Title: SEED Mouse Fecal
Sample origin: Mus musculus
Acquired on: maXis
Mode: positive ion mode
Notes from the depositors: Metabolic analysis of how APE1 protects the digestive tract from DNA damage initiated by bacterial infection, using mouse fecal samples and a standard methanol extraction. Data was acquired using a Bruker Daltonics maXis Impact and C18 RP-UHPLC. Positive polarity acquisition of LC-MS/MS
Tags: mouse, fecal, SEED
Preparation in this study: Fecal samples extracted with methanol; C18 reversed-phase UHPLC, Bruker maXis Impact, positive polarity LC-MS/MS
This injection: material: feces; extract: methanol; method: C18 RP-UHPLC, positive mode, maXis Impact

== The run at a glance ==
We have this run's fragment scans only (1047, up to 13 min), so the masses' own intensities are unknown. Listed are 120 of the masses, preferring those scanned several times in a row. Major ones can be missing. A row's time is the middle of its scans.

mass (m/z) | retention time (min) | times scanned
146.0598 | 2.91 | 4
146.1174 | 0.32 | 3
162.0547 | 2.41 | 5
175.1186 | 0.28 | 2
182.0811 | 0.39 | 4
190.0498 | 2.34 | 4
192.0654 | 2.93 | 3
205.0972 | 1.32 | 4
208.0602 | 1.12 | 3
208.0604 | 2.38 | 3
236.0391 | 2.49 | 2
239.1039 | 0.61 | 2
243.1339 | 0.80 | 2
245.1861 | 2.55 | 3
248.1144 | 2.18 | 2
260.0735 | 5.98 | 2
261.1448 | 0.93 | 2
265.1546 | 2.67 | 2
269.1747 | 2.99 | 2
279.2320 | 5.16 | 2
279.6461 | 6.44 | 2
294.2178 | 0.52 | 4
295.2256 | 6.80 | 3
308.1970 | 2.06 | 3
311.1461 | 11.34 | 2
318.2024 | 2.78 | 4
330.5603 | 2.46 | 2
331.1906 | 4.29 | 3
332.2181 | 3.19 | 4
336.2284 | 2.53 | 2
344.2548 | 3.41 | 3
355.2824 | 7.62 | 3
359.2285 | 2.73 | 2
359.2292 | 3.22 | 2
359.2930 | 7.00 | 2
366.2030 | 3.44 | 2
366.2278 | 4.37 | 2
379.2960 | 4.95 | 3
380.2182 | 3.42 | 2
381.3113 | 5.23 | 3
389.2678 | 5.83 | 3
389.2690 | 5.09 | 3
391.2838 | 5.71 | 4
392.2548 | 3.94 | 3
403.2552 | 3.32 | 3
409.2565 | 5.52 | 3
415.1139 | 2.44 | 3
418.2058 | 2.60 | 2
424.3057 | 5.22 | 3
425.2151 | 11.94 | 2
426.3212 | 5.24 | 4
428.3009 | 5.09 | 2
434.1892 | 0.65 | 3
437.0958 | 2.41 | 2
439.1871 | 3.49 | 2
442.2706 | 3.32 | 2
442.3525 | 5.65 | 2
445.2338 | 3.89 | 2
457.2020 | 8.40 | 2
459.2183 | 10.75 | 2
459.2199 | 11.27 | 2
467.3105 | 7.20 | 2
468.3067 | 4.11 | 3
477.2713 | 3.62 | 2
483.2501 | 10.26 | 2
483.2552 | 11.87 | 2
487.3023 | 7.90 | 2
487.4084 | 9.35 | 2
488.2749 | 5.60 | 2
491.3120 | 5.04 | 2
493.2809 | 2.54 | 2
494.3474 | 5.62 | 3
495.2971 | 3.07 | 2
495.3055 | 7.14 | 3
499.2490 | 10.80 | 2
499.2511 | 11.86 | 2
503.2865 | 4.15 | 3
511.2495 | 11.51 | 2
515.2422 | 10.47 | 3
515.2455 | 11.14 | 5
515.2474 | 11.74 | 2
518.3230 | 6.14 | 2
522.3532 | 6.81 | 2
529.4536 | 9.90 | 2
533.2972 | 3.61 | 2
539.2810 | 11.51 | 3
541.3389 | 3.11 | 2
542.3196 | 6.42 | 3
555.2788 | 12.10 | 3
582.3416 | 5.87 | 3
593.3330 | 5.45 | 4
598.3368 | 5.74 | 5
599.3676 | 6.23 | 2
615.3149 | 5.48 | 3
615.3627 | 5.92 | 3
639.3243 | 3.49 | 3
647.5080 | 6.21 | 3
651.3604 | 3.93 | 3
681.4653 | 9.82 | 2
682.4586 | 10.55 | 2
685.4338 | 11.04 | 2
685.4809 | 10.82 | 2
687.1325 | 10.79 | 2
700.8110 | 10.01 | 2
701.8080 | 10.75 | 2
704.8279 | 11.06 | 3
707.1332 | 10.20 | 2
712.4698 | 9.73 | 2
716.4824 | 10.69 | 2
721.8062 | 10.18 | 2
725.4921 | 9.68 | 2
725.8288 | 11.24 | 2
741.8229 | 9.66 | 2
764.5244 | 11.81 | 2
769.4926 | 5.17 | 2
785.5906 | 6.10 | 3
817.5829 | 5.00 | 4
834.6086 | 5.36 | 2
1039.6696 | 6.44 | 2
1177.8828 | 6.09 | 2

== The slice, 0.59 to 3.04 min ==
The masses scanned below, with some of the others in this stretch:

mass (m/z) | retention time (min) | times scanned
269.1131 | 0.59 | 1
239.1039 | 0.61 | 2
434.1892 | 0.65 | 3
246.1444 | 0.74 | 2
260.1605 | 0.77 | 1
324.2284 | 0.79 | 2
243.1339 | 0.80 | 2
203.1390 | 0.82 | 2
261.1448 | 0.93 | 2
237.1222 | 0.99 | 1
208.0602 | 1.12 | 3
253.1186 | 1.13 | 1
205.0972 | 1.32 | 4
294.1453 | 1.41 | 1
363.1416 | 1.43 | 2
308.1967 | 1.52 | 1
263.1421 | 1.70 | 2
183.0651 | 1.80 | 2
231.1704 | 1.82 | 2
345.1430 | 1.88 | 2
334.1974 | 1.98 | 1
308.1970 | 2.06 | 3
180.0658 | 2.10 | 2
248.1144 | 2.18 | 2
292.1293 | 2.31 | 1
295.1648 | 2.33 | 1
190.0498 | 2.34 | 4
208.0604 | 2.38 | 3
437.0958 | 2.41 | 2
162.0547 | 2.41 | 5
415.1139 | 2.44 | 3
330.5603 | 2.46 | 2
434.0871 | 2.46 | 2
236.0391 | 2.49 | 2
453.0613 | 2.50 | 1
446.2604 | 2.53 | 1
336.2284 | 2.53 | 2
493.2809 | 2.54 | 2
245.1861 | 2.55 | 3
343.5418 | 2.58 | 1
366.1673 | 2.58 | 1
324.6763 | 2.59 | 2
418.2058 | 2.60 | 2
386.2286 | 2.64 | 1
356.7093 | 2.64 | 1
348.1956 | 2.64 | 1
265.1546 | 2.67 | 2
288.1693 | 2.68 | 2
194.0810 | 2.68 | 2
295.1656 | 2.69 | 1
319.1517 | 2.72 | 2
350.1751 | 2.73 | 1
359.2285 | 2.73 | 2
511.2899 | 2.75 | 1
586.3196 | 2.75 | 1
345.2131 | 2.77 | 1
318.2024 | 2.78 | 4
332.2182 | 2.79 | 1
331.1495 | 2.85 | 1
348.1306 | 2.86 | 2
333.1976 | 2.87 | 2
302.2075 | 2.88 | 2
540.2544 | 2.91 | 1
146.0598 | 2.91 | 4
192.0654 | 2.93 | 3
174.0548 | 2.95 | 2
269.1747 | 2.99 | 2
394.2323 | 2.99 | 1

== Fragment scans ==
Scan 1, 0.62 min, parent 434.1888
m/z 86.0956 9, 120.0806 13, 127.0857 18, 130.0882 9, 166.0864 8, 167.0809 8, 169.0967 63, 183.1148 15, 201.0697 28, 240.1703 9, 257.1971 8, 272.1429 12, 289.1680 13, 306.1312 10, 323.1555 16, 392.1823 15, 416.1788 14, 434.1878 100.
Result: C17H32N5O4S2+; most likely C17H31N5O4S2 as [M+H]+. No structure assigned. This scan alone may not settle the call.
Annotated peaks: 86.0956 C5H12N+; 120.0806 C8H10N+; 127.0857 C6H11N2O+; 166.0864 C9H12NO2+; 167.0809 C8H11N2O2+; 169.0967 C8H13N2O2+; 183.1148 C14H15+; 240.1703 C12H22N3O2+ (C5H10N2O2S2 lost); 257.1971 C12H25N4O2+ (C5H7NO2S2 lost); 272.1429 C12H22N3O2S+ (C5H10N2O2S lost); 289.1680 C12H25N4O2S+ (C5H7NO2S lost); 306.1312 C12H24N3O2S2+ (C5H8N2O2 lost); 416.1788 C17H30N5O3S2+ (H2O lost); 434.1878 precursor

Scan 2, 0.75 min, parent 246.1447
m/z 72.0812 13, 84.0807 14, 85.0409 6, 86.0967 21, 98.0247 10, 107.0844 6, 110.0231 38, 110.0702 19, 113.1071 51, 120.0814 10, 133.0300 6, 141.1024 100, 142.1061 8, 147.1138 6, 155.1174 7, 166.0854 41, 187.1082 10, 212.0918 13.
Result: Tentatively Asn-Leu, CC(C)CC(NC(=O)C(N)CC(N)=O)C(=O)O or a related isomer (C10H19N3O4, [M+H]+).
Annotated peaks: 72.0812 C4H10N+ (C6H10N2O4 lost); 84.0807 C5H10N+ (C5H10N2O4 lost); 86.0967 C5H12N+ (C5H8N2O4 lost); 98.0247 C4H4NO2+ (C6H16N2O2 lost); 107.0844 C8H11+ (C2H9N3O4 lost); 110.0231 C5H4NO2+; 110.0702 C5H8N3+ (C5H12O4 lost); 113.1071 C6H13N2+ (C4H7NO4 lost); 120.0814 C8H10N+; 141.1024 C7H13N2O+ (C3H7NO3 lost); 147.1138 C6H15N2O2+ (C4H5NO2 lost); 155.1174 C8H15N2O+ (C2H5NO3 lost); 166.0854 C9H12NO2+; 187.1082 C8H15N2O3+ (C2H5NO lost)

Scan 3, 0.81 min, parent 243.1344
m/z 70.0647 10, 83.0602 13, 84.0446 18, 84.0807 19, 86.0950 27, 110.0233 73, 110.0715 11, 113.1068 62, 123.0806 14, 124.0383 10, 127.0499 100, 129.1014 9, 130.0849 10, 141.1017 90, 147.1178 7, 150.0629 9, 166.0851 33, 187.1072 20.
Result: Ion formula probably C11H19N2O4+.
Annotated peaks: 70.0647 C4H8N+ (C7H11NO4 lost); 83.0602 C4H7N2+ (C7H12O4 lost); 84.0446 C4H6NO+ (C7H13NO3 lost); 84.0807 C5H10N+ (C6H9NO4 lost); 86.0950 C5H12N+ (C6H7NO4 lost); 110.0233 C5H4NO2+ (C6H15NO2 lost); 113.1068 C6H13N2+ (C5H6O4 lost); 123.0806 C8H11O+ (C3H8N2O3 lost); 124.0383 C6H6NO2+ (C5H13NO2 lost); 127.0499 C5H7N2O2+ (C6H12O2 lost); 129.1014 C6H13N2O+ (C5H6O3 lost); 130.0849 C6H12NO2+ (C5H7NO2 lost); 141.1017 C7H13N2O+ (C4H6O3 lost); 166.0851 C9H12NO2+ (C2H7NO2 lost); 187.1072 C8H15N2O3+ (C3H4O lost)

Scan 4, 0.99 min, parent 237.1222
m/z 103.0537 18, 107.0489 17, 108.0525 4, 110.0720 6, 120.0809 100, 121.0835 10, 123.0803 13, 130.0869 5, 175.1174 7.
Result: C12H17N2O3+; most likely C12H16N2O3 as [M+H]+. No structure assigned.
Annotated peaks: 103.0537 C8H7+ (C4H10N2O3 lost); 107.0489 C7H7O+ (C5H10N2O2 lost); 120.0809 C8H10N+ (C4H7NO3 lost); 123.0803 C8H11O+ (C4H6N2O2 lost); 130.0869 C6H12NO2+ (C6H5NO lost)
Candidates for C12H16N2O3 [M+H]+, with the chance of each: Ala-phe, CC(N)C(=O)NC(Cc1ccccc1)C(=O)O: 0.06; beta-Ala-Phe, NCCC(=O)NC(Cc1ccccc1)C(=O)O: 0.05; not listed: 0.89

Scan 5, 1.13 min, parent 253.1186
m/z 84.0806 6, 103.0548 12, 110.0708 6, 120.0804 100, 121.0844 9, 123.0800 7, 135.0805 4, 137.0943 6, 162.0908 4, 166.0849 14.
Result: Tentatively Ser-phe, NC(CO)C(=O)NC(Cc1ccccc1)C(=O)O or a related isomer (C12H16N2O4, [M+H]+).
Annotated peaks: 84.0806 C5H10N+ (C7H7NO4 lost); 103.0548 C8H7+ (C4H10N2O4 lost); 120.0804 C8H10N+ (C4H7NO4 lost); 123.0800 C8H11O+ (C4H6N2O3 lost); 135.0805 C9H11O+ (C3H6N2O3 lost); 137.0943 C9H13O+ (C3H4N2O3 lost); 162.0908 C10H12NO+ (C2H5NO3 lost); 166.0849 C9H12NO2+ (C3H5NO2 lost)
Candidates for C12H16N2O4 [M+H]+, with the chance of each: Ser-phe, NC(CO)C(=O)NC(Cc1ccccc1)C(=O)O: 0.38; H-Phe-Ser-OH, NC(Cc1ccccc1)C(=O)NC(CO)C(=O)O: 0.03; not listed: 0.59

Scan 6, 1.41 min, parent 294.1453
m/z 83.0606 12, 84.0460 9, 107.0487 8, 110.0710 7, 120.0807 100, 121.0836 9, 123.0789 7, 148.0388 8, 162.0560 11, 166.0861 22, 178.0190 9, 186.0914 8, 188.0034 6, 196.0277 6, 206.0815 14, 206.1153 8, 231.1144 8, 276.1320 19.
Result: Likely Gln-Phe, NC(=O)CCC(N)C(=O)NC(Cc1ccccc1)C(=O)O or a close isomer (C14H19N3O4, [M+H]+).
Annotated peaks: 83.0606 C4H7N2+; 107.0487 C7H7O+ (C7H13N3O3 lost); 110.0710 C5H8N3+ (C9H12O4 lost); 120.0807 C8H10N+ (C6H10N2O4 lost); 148.0388 C8H6NO2+ (C6H14N2O2 lost); 166.0861 C9H12NO2+ (C5H8N2O2 lost); 186.0914 C12H12NO+ (C2H8N2O3 lost); 206.0815 C11H12NO3+ (C3H8N2O lost); 206.1153 C12H16NO2+ (C2H4N2O2 lost); 276.1320 C14H18N3O3+ (H2O lost)

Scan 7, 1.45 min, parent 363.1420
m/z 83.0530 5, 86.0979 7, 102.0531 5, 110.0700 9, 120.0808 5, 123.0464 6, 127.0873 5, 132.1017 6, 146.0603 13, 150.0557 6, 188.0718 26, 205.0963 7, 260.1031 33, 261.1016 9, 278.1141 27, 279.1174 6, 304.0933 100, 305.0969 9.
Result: Low-mass fragments fit 127.0873 C6H11N2O+, 120.0808 C8H10N+. No formula scored well. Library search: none.

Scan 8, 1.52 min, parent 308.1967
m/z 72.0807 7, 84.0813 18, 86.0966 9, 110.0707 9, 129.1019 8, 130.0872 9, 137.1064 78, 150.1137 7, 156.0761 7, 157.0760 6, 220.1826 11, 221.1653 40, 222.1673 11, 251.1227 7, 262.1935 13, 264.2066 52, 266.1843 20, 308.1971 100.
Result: C16H26N3O3+; most likely C16H25N3O3 as [M+H]+. No structure assigned. This scan alone may not settle the call.
Annotated peaks: 72.0807 C4H10N+; 84.0813 C5H10N+; 86.0966 C5H12N+; 110.0707 C5H8N3+ (C11H18O3 lost); 129.1019 C6H13N2O+ (C10H13NO2 lost); 130.0872 C6H12NO2+ (C10H14N2O lost); 137.1064 C8H13N2+ (C8H13NO3 lost); 156.0761 C6H10N3O2+ (C10H16O lost); 157.0760 C10H9N2+; 221.1653 C13H21N2O+ (C3H5NO2 lost); 264.2066 C15H26N3O+ (CO2 lost); 266.1843 C14H24N3O2+ (C2H2O lost); 308.1971 precursor

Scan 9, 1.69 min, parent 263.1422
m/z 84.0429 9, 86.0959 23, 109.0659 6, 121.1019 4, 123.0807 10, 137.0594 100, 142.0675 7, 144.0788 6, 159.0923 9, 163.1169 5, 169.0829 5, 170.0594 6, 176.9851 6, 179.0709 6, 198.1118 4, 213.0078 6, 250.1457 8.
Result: Tentatively H-Ile-Met-OH, CCC(C)C(N)C(=O)NC(CCSC)C(=O)O or a related isomer (C11H22N2O3S, [M+H]+). Class: Carboxylic acids and derivatives. This scan alone may not settle the call.
Annotated peaks: 84.0429 C4H6NO+ (C7H17NO2S lost); 86.0959 C5H12N+ (C6H11NO3S lost); 121.1019 C9H13+; 123.0807 C8H11O+; 137.0594 C8H9O2+; 142.0675 C7H12NS+ (C4H11NO3 lost); 159.0923 C10H11N2+; 198.1118 C10H16NO3+

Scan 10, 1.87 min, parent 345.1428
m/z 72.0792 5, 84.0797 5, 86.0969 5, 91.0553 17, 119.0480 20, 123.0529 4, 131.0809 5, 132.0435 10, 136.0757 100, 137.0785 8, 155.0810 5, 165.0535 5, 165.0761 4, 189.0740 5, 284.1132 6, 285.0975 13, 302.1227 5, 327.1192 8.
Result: Likely Tyr-Tyr, NC(Cc1ccc(O)cc1)C(=O)NC(Cc1ccc(O)cc1)C(=O)O or a close isomer (C18H20N2O5, [M+H]+). Class: Carboxylic acids and derivatives.
Annotated peaks: 72.0792 C4H10N+; 84.0797 C5H10N+; 86.0969 C5H12N+; 91.0553 C7H7+; 119.0480 C8H7O+; 131.0809 C5H11N2O2+; 132.0435 C8H6NO+; 136.0757 C8H10NO+; 155.0810 C7H11N2O2+ (C11H10O3 lost); 165.0535 C9H9O3+ (C9H12N2O2 lost); 165.0761 C6H13O5+ (C12H8N2 lost); 189.0740 C8H13O5+ (C10H8N2 lost)

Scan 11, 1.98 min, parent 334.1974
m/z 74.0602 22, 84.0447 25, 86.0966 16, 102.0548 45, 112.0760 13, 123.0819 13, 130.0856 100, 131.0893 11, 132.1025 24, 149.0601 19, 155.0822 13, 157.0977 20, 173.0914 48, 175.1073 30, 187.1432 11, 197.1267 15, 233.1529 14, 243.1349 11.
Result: Ion formula probably C14H28N3O6+. Another ion of the same compound would help confirm this.
Annotated peaks: 74.0602 C3H8NO+; 84.0447 C4H6NO+; 86.0966 C5H12N+; 102.0548 C4H8NO2+; 112.0760 C6H10NO+; 130.0856 C6H12NO2+; 132.1025 C6H14NO2+; 149.0601 C9H9O2+; 155.0822 C7H11N2O2+ (C7H17NO4 lost); 157.0977 C7H13N2O2+ (C7H15NO4 lost); 173.0914 C7H13N2O3+ (C7H15NO3 lost); 175.1073 C7H15N2O3+ (C7H13NO3 lost); 187.1432 C9H19N2O2+ (C5H9NO4 lost); 197.1267 C10H17N2O2+ (C4H11NO4 lost); 243.1349 C11H19N2O4+ (C3H9NO2 lost)

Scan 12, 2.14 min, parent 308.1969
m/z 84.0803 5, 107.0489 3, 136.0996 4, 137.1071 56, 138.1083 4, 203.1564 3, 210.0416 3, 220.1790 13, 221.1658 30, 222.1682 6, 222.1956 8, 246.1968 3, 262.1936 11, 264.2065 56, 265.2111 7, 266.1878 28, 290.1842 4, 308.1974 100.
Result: C16H26N3O3+; most likely C16H25N3O3 as [M+H]+. No structure assigned. This scan alone may not settle the call.
Annotated peaks: 84.0803 C5H10N+; 107.0489 C7H7O+; 137.1071 C8H13N2+ (C8H13NO3 lost); 220.1790 C13H22N3+ (C3H4O3 lost); 221.1658 C13H21N2O+ (C3H5NO2 lost); 222.1956 C13H24N3+ (C3H2O3 lost); 246.1968 C15H24N3+ (CH2O3 lost); 264.2065 C15H26N3O+ (CO2 lost); 290.1842 C16H24N3O2+ (H2O lost); 308.1974 precursor

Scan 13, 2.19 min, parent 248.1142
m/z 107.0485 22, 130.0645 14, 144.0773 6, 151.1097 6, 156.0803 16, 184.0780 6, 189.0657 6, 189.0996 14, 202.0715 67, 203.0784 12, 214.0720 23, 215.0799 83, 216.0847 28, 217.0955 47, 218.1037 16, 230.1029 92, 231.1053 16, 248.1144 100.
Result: C11H14N5O2+; most likely C11H13N5O2 as [M+H]+. No structure assigned. This scan alone may not settle the call.
Annotated peaks: 107.0485 C7H7O+ (C4H7N5O lost); 130.0645 C9H8N+ (C2H6N4O2 lost); 144.0773 C5H10N3O2+ (C6H4N2 lost); 189.0657 C10H9N2O2+ (CH5N3 lost); 202.0715 C9H8N5O+ (C2H6O lost); 214.0720 C10H8N5O+; 218.1037 C10H12N5O+ (CH2O lost); 230.1029 C11H12N5O+ (H2O lost); 248.1144 precursor
Candidates for C11H13N5O2 [M+H]+, with the chance of each: CC(CO)c1cn2c3nc[nH]c3c(=O)n(C)c2n1 (in silico): 0.12; not listed: 0.88

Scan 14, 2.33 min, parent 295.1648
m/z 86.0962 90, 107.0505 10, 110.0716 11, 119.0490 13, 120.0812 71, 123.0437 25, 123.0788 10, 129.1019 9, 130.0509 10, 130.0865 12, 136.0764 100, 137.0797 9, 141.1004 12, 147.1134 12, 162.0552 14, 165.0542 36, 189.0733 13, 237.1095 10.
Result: C15H23N2O4+; most likely C15H22N2O4 as [M+H]+. No structure assigned. This scan alone may not settle the call.
Annotated peaks: 86.0962 C5H12N+; 119.0490 C8H7O+ (C7H16N2O3 lost); 120.0812 C8H10N+ (C7H13NO4 lost); 123.0437 C7H7O2+ (C8H16N2O2 lost); 123.0788 C8H11O+ (C7H12N2O3 lost); 129.1019 C6H13N2O+ (C9H10O3 lost); 130.0509 C5H8NO3+ (C10H15NO lost); 130.0865 C6H12NO2+ (C9H11NO2 lost); 136.0764 C8H10NO+ (C7H13NO3 lost); 141.1004 C7H13N2O+ (C8H10O3 lost); 147.1134 C6H15N2O2+ (C9H8O2 lost); 162.0552 C9H8NO2+ (C6H15NO2 lost); 165.0542 C9H9O3+ (C6H14N2O lost); 237.1095 C13H17O4+ (C2H6N2 lost)
Candidates for C15H22N2O4 [M+H]+, with the chance of each: H-Leu-Tyr-OH, CC(C)CC(N)C(=O)NC(Cc1ccc(O)cc1)C(=O)O: 0.15; Ile-Tyr, CCC(C)C(N)C(=O)NC(Cc1ccc(O)cc1)C(=O)O: 0.03; not listed: 0.82

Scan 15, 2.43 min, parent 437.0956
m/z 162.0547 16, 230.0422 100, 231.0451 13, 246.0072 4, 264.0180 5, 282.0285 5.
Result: Ion formula probably C20H18N2NaO8+.
Annotated peaks: 162.0547 C9H8NO2+

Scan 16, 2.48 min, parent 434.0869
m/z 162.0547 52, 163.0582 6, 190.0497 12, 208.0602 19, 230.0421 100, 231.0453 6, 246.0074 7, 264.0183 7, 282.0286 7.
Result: Formula candidates: C15H20N3O10S+, score 0.25. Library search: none.

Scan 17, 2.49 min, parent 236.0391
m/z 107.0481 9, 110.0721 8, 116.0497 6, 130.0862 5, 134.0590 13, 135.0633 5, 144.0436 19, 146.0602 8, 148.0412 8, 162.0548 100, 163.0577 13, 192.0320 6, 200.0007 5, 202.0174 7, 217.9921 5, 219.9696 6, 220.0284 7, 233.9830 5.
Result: Low-mass fragments fit 116.0497 C8H6N+. Formula candidates: C11H10NO3S+, score 0.42. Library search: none.

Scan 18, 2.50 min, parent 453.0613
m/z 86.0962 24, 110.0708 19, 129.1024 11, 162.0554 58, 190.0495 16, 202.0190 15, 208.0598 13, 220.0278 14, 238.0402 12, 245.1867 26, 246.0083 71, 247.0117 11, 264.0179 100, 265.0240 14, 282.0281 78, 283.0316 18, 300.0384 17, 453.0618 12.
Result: Low-mass fragments fit 86.0962 C5H12N+. Possible markers: 86.0962 (leucine or isoleucine immonium). No formula scored well. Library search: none.

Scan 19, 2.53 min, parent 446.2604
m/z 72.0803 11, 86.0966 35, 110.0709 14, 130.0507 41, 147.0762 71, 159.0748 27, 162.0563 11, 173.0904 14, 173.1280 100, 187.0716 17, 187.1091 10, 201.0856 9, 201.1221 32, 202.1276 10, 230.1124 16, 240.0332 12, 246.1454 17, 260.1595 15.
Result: C19H36N5O7+; most likely C19H35N5O7 as [M+H]+. No structure assigned.
Annotated peaks: 72.0803 C4H10N+; 86.0966 C5H12N+; 110.0709 C5H8N3+; 130.0507 C5H8NO3+; 147.0762 C5H11N2O3+; 173.1280 C8H17N2O2+; 187.0716 C7H11N2O4+; 201.0856 C8H13N2O4+; 201.1221 C9H17N2O3+; 230.1124 C9H16N3O4+; 260.1595 C11H22N3O4+ (C8H14N2O3 lost)

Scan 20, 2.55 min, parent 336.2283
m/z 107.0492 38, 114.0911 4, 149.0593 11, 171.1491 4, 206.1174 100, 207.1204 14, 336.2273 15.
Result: C18H30N3O3+; most likely C18H29N3O3 as [M+H]+. No structure assigned. Class: Phenols.
Annotated peaks: 107.0492 C7H7O+; 114.0911 C6H12NO+; 149.0593 C9H9O2+ (C9H21N3O lost); 171.1491 C9H19N2O+ (C9H11NO2 lost); 206.1174 C12H16NO2+ (C6H14N2O lost); 336.2273 precursor
Candidates for C18H29N3O3 [M+H]+, with the chance of each: CC(=O)NCCCCNCCCNC(=O)CCc1ccc(O)cc1 (in silico): 0.20; not listed: 0.80

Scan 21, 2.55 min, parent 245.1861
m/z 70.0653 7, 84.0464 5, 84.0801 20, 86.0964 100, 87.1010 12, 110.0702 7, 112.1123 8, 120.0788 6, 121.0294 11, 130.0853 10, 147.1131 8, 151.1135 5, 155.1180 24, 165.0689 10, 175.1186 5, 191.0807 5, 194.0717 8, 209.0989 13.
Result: C12H25N2O3+; most likely C12H24N2O3 as [M+H]+. No structure assigned.
Annotated peaks: 70.0653 C4H8N+ (C8H17NO3 lost); 84.0801 C5H10N+ (C7H15NO3 lost); 86.0964 C5H12N+ (C7H13NO3 lost); 112.1123 C7H14N+ (C5H11NO3 lost); 121.0294 C7H5O2+; 130.0853 C6H12NO2+ (C6H13NO lost); 147.1131 C6H15N2O2+ (C6H10O lost); 155.1180 C8H15N2O+ (C4H10O2 lost)

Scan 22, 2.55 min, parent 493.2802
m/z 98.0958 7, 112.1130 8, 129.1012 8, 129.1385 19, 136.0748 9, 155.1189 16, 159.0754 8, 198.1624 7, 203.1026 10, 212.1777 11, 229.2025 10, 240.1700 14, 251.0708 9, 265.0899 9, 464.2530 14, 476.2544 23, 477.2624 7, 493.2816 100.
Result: Tentatively O=C1C2c3cc(ccc3OC2c2ccc(O)cc2)C2CC(O)=NCCCN1CCCCNCCCN2 or a related isomer (C28H36N4O4, [M+H]+). This scan alone may not settle the call.
Annotated peaks: 98.0958 C6H12N+; 112.1130 C7H14N+; 129.1012 C6H13N2O+; 129.1385 C7H17N2+; 136.0748 C8H10NO+; 155.1189 C8H15N2O+; 159.0754 C6H11N2O3+; 203.1026 C8H15N2O4+; 229.2025 C11H25N4O+; 240.1700 C12H22N3O2+; 251.0708 C16H11O3+; 464.2530 C27H34N3O4+ (CH3N lost); 476.2544 C28H34N3O4+ (NH3 lost); 493.2816 precursor
Candidates for C28H36N4O4 [M+H]+, with the chance of each: O=C1C2c3cc(ccc3OC2c2ccc(O)cc2)C2CC(O)=NCCCN1CCCCNCCCN2: 0.38; O=C1CC2NCCCNCCCCN(CCCN1)C(=O)C1c3c(cccc32)OC1c1ccc(O)cc1: 0.11; O=C1CC2NCCCNCCCCN(CCCN1)C(=O)C=Cc1ccc(O)c(c1)Oc1ccc2cc1: 0.05; not listed: 0.46

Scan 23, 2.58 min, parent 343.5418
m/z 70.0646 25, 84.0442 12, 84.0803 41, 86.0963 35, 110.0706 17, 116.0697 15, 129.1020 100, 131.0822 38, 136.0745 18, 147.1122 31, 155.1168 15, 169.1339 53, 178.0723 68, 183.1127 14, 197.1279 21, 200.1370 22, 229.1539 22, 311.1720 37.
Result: Low-mass fragments fit 116.0697 C5H10NO2+, 86.0963 C5H12N+, 84.0803 C5H10N+, 84.0442 C4H6NO+, 70.0646 C4H8N+. Possible markers: 86.0963 (leucine or isoleucine immonium), 84.0803 (lysine or pipecolate immonium), 70.0646 (proline immonium). No formula scored well. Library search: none.

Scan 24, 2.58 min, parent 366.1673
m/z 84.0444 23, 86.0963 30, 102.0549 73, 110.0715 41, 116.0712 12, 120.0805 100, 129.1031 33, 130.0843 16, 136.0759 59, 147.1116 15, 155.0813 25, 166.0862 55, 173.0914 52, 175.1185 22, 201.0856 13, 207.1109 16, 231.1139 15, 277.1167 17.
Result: Tentatively Ala-Phe-Glu, CC(N)C(=O)NC(Cc1ccccc1)C(=O)NC(CCC(=O)O)C(=O)O or a related isomer (C17H23N3O6, [M+H]+).
Annotated peaks: 84.0444 C4H6NO+; 86.0963 C5H12N+; 102.0549 C4H8NO2+; 110.0715 C5H8N3+; 116.0712 C5H10NO2+; 120.0805 C8H10N+; 129.1031 C6H13N2O+; 136.0759 C8H10NO+; 147.1116 C6H15N2O2+; 155.0813 C7H11N2O2+; 166.0862 C9H12NO2+; 173.0914 C7H13N2O3+ (C10H11NO3 lost); 201.0856 C8H13N2O4+ (C9H11NO2 lost); 207.1109 C11H15N2O2+ (C6H9NO4 lost); 231.1139 C13H15N2O2+ (C4H9NO4 lost); 277.1167 C14H17N2O4+ (C3H7NO2 lost)

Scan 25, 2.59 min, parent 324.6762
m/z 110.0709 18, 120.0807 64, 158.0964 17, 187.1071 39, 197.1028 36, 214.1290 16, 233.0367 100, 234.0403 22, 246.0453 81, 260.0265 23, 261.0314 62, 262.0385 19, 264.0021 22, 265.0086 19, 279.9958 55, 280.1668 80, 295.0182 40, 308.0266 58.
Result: Low-mass fragments fit 120.0807 C8H10N+. Possible markers: 120.0807 (phenylalanine immonium). No formula scored well. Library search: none.

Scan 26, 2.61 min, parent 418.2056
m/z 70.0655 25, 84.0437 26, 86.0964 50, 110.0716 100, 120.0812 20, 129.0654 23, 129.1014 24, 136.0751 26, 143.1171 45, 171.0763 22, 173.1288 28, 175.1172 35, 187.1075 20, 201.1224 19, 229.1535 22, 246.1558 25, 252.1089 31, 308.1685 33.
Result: Low-mass fragments fit 120.0812 C8H10N+, 86.0964 C5H12N+, 70.0655 C4H8N+. Possible markers: 120.0812 (phenylalanine immonium), 86.0964 (leucine or isoleucine immonium), 70.0655 (proline immonium). No formula scored well. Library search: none.

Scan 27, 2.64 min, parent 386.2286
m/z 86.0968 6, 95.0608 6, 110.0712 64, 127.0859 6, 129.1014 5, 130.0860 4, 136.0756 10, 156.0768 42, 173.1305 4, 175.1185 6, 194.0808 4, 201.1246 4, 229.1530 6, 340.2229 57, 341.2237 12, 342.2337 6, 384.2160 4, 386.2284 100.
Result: Ion formula probably C18H32N3O6+. This scan alone may not settle the call.
Annotated peaks: 86.0968 C5H12N+; 95.0608 C5H7N2+; 110.0712 C5H8N3+; 127.0859 C6H11N2O+; 129.1014 C6H13N2O+; 130.0860 C6H12NO2+; 136.0756 C8H10NO+; 156.0768 C6H10N3O2+; 173.1305 C13H17+; 194.0808 C10H12NO3+ (C8H20N2O3 lost); 201.1246 C9H17N2O3+ (C9H15NO3 lost); 229.1530 C11H21N2O3+ (C7H11NO3 lost); 340.2229 C17H30N3O4+ (CH2O2 lost); 386.2284 precursor

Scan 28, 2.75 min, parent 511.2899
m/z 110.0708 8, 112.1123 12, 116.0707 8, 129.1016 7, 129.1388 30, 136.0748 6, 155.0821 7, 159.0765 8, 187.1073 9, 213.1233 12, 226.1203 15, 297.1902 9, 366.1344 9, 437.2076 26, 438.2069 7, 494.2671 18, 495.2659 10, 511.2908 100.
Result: Ion formula probably C28H39N4O5+. Another ion of the same compound would help confirm this.
Annotated peaks: 110.0708 C5H8N3+; 112.1123 C7H14N+; 116.0707 C5H10NO2+; 129.1016 C6H13N2O+; 129.1388 C7H17N2+; 136.0748 C8H10NO+; 155.0821 C7H11N2O2+; 159.0765 C6H11N2O3+; 187.1073 C8H15N2O3+; 213.1233 C10H17N2O3+; 297.1902 C14H25N4O3+; 366.1344 C21H20NO5+ (C7H19N3 lost); 437.2076 C25H29N2O5+ (C3H10N2 lost); 494.2671 C28H36N3O5+ (NH3 lost); 511.2908 precursor

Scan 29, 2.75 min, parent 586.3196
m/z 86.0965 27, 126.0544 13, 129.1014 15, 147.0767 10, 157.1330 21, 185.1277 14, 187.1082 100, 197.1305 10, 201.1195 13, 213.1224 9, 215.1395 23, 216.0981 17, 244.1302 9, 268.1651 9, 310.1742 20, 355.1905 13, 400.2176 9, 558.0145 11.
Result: C25H44N7O9+; most likely C25H43N7O9 as [M+H]+. No structure assigned. This scan alone may not settle the call.
Annotated peaks: 86.0965 C5H12N+; 126.0544 C6H8NO2+; 129.1014 C6H13N2O+; 147.0767 C5H11N2O3+; 157.1330 C8H17N2O+; 185.1277 C9H17N2O2+; 187.1082 C8H15N2O3+; 197.1305 C15H17+; 213.1224 C10H17N2O3+; 215.1395 C10H19N2O3+; 268.1651 C13H22N3O3+; 400.2176 C17H30N5O6+ (C8H14N2O3 lost)

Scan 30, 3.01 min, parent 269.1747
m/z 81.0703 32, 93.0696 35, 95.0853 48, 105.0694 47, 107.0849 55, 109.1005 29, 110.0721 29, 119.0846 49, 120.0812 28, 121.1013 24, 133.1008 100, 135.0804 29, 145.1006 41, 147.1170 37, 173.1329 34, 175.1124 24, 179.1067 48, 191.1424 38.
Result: Low-mass fragments fit 147.1170 C11H15+, 133.1008 C10H13+, 121.1013 C9H13+, 120.0812 C8H10N+, 105.0694 C8H9+, 95.0853 C7H11+, 93.0696 C7H9+, 81.0703 C6H9+. Possible markers: 120.0812 (phenylalanine immonium). No formula scored well. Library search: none.

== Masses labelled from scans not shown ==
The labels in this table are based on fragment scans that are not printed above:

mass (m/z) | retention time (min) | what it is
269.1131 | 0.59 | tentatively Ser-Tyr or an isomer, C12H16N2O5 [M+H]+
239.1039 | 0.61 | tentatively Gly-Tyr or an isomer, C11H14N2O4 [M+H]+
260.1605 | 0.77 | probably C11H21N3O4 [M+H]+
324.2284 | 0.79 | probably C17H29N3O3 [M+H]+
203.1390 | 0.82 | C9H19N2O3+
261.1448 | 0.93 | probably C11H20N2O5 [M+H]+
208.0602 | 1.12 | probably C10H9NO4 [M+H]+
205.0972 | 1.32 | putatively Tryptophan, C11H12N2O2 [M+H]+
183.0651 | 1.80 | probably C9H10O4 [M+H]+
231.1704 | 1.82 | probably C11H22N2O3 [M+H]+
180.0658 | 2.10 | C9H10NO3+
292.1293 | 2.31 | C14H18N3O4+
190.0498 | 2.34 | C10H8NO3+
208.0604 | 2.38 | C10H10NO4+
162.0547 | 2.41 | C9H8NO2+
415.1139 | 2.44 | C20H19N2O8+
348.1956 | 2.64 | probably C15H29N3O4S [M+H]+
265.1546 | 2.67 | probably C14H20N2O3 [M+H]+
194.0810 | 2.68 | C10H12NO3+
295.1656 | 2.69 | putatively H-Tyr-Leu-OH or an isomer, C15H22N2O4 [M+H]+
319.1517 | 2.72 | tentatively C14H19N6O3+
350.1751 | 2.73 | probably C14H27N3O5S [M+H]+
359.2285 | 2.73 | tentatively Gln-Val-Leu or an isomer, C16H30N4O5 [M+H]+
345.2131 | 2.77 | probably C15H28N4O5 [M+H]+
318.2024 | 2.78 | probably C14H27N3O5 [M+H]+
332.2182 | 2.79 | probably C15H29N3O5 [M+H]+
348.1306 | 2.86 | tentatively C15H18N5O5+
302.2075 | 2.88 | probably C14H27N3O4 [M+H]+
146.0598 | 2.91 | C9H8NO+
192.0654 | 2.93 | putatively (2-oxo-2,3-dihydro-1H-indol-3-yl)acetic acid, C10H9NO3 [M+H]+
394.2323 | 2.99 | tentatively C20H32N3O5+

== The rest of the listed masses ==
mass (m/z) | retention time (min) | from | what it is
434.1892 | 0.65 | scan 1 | probably C17H31N5O4S2 [M+H]+
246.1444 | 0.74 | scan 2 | tentatively Asn-Leu or an isomer, C10H19N3O4 [M+H]+
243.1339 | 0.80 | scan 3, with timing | probably [M+H-NH3]+ of the molecule that gives 260.1605 (C11H21N3O4)
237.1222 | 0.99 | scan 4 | probably C12H16N2O3 [M+H]+
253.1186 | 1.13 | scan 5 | tentatively Ser-phe or an isomer, C12H16N2O4 [M+H]+
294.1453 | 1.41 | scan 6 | likely Gln-Phe or an isomer, C14H19N3O4 [M+H]+
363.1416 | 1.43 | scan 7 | not assigned
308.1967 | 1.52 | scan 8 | probably C16H25N3O3 [M+H]+
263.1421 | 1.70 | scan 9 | tentatively H-Ile-Met-OH or an isomer, C11H22N2O3S [M+H]+
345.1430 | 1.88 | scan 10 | likely Tyr-Tyr or an isomer, C18H20N2O5 [M+H]+
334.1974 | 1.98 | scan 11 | tentatively C14H28N3O6+
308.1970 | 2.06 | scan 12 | probably C16H25N3O3 [M+H]+
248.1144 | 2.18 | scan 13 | probably C11H13N5O2 [M+H]+
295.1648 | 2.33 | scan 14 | probably C15H22N2O4 [M+H]+
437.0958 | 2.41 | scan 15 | tentatively C20H18N2NaO8+
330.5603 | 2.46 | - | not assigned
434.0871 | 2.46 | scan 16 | not assigned
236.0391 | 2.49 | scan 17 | not assigned
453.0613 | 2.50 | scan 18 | not assigned
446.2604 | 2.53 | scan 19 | probably C19H35N5O7 [M+H]+
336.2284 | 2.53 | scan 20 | probably C18H29N3O3 [M+H]+
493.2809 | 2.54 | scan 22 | tentatively O=C1C2c3cc(ccc3OC2c2ccc(O)cc2)C2CC(O)=NCCCN1CCCCNCCCN2 or an isomer, C28H36N4O4 [M+H]+
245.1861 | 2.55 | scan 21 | probably C12H24N2O3 [M+H]+
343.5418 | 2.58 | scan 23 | not assigned
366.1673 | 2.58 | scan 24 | tentatively Ala-Phe-Glu or an isomer, C17H23N3O6 [M+H]+
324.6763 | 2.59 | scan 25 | not assigned
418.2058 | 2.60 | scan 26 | not assigned
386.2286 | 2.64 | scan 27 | tentatively C18H32N3O6+
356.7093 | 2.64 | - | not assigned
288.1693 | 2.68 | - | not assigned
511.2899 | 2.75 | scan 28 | tentatively C28H39N4O5+
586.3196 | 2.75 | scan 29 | probably C25H43N7O9 [M+H]+
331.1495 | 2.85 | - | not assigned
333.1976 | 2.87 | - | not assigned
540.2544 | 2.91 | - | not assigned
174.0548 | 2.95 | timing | probably [M+H-H2O]+ of the molecule that gives 192.0654 (putatively (2-oxo-2,3-dihydro-1H-indol-3-yl)acetic acid)
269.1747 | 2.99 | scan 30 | not assigned

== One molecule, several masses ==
- At 0.77 min, 2 masses probably come from one molecule, C11H21N3O4: 260.1605 [M+H]+ and 243.1339 [M+H-NH3]+.
- At 2.93 min, 2 masses probably come from one molecule, putatively (2-oxo-2,3-dihydro-1H-indol-3-yl)acetic acid (C10H9NO3): 192.0654 [M+H]+ and 174.0548 [M+H-H2O]+.